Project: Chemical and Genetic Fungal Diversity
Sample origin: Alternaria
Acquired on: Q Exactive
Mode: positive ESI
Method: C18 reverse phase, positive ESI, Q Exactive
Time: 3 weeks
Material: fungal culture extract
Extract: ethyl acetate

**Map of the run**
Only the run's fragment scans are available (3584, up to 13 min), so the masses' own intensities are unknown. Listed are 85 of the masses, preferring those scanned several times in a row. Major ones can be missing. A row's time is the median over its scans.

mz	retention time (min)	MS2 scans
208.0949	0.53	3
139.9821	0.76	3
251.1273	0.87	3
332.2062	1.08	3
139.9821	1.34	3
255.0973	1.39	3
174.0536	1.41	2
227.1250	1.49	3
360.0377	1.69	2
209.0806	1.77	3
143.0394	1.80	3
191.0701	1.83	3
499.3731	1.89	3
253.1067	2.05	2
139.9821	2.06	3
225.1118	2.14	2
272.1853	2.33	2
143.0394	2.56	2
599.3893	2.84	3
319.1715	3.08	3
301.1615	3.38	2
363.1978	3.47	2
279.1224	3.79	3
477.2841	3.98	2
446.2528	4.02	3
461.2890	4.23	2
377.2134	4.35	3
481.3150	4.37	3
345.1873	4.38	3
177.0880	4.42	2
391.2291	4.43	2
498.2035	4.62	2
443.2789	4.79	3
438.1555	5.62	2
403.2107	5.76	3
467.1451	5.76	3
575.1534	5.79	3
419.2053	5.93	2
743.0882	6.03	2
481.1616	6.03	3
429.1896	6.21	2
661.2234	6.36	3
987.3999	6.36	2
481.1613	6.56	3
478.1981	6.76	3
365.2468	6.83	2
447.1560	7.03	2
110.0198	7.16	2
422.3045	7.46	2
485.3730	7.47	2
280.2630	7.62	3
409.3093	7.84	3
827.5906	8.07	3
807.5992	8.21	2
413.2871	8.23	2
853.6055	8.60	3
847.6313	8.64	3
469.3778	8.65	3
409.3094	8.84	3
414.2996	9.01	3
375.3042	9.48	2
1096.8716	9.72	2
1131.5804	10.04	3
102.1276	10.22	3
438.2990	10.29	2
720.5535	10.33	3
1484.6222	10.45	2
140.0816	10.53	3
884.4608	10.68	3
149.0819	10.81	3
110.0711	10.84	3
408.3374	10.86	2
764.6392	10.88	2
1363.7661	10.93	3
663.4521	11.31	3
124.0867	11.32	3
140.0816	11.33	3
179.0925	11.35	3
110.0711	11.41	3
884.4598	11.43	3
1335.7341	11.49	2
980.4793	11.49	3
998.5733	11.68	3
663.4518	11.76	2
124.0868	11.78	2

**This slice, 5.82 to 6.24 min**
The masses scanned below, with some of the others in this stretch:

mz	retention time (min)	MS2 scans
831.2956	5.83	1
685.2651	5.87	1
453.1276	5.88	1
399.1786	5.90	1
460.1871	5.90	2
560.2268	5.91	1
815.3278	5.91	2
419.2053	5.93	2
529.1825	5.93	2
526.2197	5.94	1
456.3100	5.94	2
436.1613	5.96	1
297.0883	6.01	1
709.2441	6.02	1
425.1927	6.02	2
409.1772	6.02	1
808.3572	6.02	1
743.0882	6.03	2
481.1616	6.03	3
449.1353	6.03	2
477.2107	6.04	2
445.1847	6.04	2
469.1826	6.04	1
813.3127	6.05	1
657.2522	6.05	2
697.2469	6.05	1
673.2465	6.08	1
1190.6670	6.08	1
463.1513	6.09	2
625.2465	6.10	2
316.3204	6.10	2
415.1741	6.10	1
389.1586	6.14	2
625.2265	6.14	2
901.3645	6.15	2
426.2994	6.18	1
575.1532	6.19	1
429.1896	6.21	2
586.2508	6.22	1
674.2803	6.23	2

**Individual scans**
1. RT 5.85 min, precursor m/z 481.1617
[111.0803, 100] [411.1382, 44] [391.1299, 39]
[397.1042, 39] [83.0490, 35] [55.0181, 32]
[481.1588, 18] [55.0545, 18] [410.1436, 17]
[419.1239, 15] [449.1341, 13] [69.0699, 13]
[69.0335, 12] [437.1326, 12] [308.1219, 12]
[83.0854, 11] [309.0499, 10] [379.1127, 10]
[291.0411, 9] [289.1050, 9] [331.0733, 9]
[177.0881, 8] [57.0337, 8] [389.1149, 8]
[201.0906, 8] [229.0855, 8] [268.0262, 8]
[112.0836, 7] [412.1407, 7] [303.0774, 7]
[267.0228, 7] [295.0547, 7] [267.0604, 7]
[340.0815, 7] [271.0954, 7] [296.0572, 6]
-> Best ion formula, uncertain: C24H30ClO8+. This scan alone may not settle the call.

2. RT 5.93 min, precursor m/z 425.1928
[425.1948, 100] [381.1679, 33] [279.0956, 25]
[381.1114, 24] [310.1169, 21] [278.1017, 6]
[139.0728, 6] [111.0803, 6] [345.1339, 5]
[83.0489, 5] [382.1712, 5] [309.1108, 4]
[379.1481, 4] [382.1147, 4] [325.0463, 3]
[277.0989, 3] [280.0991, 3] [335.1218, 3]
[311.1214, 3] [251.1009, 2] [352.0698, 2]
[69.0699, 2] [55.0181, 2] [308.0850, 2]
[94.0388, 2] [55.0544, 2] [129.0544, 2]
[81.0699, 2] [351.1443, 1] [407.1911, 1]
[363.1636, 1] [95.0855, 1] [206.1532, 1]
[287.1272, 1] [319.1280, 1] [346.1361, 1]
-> C23H30NaO6+; most likely C23H30O6 as [M+Na]+. No structure assigned.

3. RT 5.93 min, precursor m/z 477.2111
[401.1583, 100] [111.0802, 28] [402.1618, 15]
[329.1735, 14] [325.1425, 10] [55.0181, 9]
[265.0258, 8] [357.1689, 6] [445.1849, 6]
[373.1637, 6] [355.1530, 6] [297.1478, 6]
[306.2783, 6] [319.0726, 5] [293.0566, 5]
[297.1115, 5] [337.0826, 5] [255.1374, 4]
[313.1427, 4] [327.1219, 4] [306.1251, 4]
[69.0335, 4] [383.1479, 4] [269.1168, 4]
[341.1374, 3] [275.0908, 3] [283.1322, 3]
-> C25H33O9+; most likely C25H32O9 as [M+H]+. No structure assigned.

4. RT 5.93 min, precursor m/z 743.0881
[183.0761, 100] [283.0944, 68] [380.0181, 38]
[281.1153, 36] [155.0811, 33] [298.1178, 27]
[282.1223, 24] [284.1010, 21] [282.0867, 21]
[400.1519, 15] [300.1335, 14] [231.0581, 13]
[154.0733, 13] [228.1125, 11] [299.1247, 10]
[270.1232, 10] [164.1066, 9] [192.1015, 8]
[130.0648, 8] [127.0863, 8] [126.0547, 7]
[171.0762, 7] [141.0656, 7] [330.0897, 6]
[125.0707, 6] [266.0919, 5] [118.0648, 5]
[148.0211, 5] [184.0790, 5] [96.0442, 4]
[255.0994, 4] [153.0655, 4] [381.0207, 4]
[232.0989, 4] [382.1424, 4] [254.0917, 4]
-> Fragments with one fitting formula: 164.1066 C10H14NO+, 155.0811 C7H11N2O2+, 130.0648 C9H8N+, 127.0863 C6H11N2O+, 126.0547 C6H8NO2+. Formula: undetermined. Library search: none.

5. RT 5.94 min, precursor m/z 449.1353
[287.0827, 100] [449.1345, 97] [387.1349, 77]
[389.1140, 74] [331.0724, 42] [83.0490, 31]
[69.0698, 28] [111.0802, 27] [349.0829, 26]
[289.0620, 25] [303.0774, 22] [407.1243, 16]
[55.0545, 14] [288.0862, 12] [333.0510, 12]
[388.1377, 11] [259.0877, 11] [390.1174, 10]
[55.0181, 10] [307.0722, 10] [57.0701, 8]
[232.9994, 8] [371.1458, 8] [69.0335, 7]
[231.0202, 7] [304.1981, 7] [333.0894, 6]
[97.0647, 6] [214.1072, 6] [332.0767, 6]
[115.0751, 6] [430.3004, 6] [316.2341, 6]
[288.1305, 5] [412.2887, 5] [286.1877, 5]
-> Neutral losses: C2H2O to 407.1243, C2H4O2 to 389.1140, C6H10O4 to 303.0774, C6H10O5 to 287.0827. Fragments with one fitting formula: 111.0802 C7H11O+, 83.0490 C5H7O+, 69.0698 C5H9+, 55.0545 C4H7+, 55.0181 C3H3O+. Formula candidates: C23H26ClO7+ 0.13. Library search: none.

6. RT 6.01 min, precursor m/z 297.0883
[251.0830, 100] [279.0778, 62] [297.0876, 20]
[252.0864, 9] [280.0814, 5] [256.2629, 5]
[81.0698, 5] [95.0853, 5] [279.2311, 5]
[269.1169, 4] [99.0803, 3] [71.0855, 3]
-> Neutral losses: H2O to 279.0778, CH2O2 to 251.0830. Fragments with one fitting formula: 95.0853 C7H11+, 81.0698 C6H9+. Formula candidates: C14H18O5P+ 0.64; C19H14NaO2+ 0.21; C15H18ClO4+ 0.14. If right, neutral C14H17O5P, [M+H]+. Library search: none.

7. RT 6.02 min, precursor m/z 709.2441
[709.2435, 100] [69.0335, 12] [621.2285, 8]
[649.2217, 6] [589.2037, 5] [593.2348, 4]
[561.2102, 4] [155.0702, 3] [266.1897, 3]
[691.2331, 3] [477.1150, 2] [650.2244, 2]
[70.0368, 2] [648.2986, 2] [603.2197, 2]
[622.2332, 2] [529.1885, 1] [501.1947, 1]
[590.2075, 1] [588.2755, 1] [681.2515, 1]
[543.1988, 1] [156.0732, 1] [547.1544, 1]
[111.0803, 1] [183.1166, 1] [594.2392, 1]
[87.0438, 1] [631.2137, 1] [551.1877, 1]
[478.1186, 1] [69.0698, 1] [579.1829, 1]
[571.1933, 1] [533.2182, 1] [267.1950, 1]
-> Neutral losses: H2O to 691.2331, CO to 681.2515, C2H4O2 to 649.2217. Best ion formula, uncertain: C35H42NaO14+.
Structure candidates for C35H42O14 [M+Na]+, most likely first: Taxinine M, C=C1C(O)CC(OC(C)=O)C2(COC(=O)c3ccccc3)C(OC(C)=O)C(OC(C)=O)C3(O)C4(C)OCC3(C)C(CC4=O)C(OC(C)=O)C12 (15%); C=C1C(O)CC(OC(C)=O)C2(COC(=O)c3ccccc3)C(OC(C)=O)C(OC(C)=O)C3(O)C4(C)CC(=O)C(C(OC(C)=O)C12)C3(C)CO4 (3%); not listed (82%)

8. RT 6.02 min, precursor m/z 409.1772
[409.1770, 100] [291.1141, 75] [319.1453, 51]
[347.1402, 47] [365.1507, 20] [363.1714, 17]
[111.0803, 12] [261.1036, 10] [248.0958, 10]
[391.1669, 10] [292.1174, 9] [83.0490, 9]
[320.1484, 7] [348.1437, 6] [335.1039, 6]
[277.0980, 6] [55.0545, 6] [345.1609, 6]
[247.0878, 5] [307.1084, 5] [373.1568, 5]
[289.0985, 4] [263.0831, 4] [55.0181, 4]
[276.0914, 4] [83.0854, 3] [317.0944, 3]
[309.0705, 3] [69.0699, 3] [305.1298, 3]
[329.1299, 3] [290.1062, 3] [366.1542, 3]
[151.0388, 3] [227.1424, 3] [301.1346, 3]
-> Neutral losses: H2O to 391.1669, CH2O2 to 363.1714. Tentatively CCC(C)C=CC1=CC2=C(Cl)C(=O)C(C)(O)C(CC(=O)C(C)C(C)O)C2=CO1 or a related isomer (C22H29ClO5, [M+H]+).
Structure candidates for C22H29ClO5 [M+H]+, most likely first: CCC(C)C=CC1=CC2=C(Cl)C(=O)C(C)(O)C(CC(=O)C(C)C(C)O)C2=CO1 (12%); not listed (88%)

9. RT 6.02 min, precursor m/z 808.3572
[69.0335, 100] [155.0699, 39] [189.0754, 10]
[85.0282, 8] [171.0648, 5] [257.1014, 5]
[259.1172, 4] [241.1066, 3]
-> Fragments with one fitting formula: 155.0699 C8H11O3+, 85.0282 C4H5O2+, 69.0335 C4H5O+. Formula: undetermined. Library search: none.

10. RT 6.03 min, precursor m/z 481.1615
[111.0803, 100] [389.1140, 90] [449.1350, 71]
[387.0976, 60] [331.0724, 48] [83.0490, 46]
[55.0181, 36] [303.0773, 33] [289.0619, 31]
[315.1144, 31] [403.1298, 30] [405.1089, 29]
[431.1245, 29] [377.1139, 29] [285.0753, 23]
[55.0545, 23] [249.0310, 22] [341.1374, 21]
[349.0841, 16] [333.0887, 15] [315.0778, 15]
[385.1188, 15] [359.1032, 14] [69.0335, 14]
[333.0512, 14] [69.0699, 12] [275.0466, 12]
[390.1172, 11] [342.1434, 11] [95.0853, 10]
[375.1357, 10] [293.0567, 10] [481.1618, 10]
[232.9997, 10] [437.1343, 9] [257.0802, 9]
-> C24H30ClO8+; most likely C24H29ClO8 as [M+H]+. No structure assigned.

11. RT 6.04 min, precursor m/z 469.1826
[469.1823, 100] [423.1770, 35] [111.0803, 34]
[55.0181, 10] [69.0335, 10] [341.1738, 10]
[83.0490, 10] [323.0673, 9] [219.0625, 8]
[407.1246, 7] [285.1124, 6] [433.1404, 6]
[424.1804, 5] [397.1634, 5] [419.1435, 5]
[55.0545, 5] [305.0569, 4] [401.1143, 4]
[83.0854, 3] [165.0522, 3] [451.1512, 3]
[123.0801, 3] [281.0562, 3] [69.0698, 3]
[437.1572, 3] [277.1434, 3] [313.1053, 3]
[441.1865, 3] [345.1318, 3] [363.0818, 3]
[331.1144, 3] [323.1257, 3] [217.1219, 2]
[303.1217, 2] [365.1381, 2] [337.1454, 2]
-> Neutral losses: CH2O2 to 423.1770. Best ion formula, uncertain: C24H30NaO8+.

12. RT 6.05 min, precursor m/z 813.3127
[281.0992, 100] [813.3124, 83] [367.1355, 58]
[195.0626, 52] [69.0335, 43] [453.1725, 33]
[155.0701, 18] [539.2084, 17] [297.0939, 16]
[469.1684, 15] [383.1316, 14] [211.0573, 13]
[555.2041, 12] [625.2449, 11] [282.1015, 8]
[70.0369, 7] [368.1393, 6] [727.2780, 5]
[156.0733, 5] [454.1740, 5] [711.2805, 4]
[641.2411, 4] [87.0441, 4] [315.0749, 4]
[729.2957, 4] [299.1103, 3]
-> Fragments with one fitting formula: 155.0701 C8H11O3+, 69.0335 C4H5O+. Formula: undetermined. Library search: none.

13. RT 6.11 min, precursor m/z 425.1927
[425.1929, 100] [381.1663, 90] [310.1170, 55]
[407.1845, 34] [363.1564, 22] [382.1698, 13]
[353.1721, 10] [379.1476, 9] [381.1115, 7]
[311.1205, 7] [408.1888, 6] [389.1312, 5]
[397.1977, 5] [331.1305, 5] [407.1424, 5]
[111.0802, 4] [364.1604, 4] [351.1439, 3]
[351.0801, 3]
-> C23H30NaO6+; most likely C23H30O6 as [M+Na]+. No structure assigned. This scan alone may not settle the call.

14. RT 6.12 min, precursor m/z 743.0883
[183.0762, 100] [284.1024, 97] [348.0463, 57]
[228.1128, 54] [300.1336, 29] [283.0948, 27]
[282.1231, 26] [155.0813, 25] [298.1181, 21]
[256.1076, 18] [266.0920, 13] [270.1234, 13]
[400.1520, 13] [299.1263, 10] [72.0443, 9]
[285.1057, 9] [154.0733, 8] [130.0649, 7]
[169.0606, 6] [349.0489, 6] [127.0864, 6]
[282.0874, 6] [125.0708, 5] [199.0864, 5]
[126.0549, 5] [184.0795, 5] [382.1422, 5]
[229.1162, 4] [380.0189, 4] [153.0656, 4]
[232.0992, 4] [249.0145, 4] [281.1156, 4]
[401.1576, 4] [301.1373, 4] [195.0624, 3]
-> Fragments with one fitting formula: 169.0606 C7H9N2O3+, 155.0813 C7H11N2O2+, 130.0649 C9H8N+, 127.0864 C6H11N2O+, 72.0443 C3H6NO+. Formula: undetermined. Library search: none.

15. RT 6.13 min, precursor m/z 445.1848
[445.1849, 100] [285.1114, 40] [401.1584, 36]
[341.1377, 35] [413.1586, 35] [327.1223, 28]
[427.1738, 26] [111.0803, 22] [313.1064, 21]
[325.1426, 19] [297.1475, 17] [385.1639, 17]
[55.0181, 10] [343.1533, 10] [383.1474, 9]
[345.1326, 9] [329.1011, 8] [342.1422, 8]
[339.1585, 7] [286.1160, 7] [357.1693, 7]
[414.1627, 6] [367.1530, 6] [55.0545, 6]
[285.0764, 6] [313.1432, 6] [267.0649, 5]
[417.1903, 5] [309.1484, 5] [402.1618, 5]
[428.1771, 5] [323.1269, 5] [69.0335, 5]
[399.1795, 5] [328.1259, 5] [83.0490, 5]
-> Ion formula C24H29O8+; adduct and structure open.

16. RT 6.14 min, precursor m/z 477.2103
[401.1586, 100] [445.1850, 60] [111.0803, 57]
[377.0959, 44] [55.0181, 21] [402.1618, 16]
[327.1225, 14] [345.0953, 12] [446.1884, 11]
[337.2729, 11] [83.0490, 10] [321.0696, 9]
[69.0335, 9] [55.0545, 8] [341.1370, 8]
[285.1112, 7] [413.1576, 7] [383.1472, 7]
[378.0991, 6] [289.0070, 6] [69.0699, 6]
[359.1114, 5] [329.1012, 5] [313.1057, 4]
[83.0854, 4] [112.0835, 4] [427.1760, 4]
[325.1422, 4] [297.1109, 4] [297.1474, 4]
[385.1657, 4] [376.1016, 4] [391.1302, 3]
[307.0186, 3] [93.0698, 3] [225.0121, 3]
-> Neutral losses: CH4O to 445.1850. C25H33O9+; most likely C25H32O9 as [M+H]+. No structure assigned.

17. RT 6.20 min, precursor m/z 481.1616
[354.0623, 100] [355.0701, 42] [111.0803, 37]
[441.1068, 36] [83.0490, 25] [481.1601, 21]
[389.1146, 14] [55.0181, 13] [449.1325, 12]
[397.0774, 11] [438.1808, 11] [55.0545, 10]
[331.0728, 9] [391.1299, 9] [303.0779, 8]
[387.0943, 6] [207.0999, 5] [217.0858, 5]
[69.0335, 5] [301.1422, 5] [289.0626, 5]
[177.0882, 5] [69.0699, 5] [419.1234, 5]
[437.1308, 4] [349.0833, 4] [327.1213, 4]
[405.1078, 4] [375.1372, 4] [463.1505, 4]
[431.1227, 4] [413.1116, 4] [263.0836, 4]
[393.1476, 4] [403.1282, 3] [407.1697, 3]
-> Ion formula C24H30ClO8+; adduct and structure open. This scan alone may not settle the call. Some main peaks are unassigned, so the spectrum may be mixed.

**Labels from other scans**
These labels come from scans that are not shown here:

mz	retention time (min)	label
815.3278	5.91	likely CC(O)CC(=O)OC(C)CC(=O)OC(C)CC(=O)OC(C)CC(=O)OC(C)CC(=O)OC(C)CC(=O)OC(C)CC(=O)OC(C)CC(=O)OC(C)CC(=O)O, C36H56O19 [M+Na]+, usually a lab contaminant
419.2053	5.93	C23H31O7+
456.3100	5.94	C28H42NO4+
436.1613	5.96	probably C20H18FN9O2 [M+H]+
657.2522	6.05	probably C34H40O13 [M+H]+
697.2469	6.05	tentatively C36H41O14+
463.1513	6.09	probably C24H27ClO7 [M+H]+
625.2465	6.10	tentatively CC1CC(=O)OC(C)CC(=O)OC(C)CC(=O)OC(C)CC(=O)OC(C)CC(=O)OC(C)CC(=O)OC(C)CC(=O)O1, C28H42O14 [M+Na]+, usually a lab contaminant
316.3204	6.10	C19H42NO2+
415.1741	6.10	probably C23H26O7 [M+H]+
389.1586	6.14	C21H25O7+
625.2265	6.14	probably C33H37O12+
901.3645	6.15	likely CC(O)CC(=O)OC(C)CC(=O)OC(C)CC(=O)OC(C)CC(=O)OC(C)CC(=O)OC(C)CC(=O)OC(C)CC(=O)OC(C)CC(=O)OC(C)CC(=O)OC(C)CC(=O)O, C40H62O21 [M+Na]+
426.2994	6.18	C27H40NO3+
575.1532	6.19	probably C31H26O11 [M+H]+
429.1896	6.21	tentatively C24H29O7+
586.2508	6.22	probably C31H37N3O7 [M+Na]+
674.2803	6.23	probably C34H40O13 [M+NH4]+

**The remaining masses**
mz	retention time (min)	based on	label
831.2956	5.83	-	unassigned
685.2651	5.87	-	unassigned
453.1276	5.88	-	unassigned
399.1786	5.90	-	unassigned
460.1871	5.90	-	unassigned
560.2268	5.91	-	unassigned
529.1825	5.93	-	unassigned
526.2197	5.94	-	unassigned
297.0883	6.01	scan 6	unassigned
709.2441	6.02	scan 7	tentatively C35H42NaO14+
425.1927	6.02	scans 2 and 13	probably C23H30O6 [M+Na]+
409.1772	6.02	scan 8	tentatively CCC(C)C=CC1=CC2=C(Cl)C(=O)C(C)(O)C(CC(=O)C(C)C(C)O)C2=CO1 or an isomer, C22H29ClO5 [M+H]+
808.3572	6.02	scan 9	unassigned
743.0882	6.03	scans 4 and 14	unassigned
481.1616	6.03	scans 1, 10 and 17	probably C24H29ClO8 [M+H]+
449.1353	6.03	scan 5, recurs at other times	unassigned (perhaps background, or a peak's tail)
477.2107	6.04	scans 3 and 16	probably C25H32O9 [M+H]+
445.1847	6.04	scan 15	C24H29O8+
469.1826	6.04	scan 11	tentatively C24H30NaO8+
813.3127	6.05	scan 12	unassigned
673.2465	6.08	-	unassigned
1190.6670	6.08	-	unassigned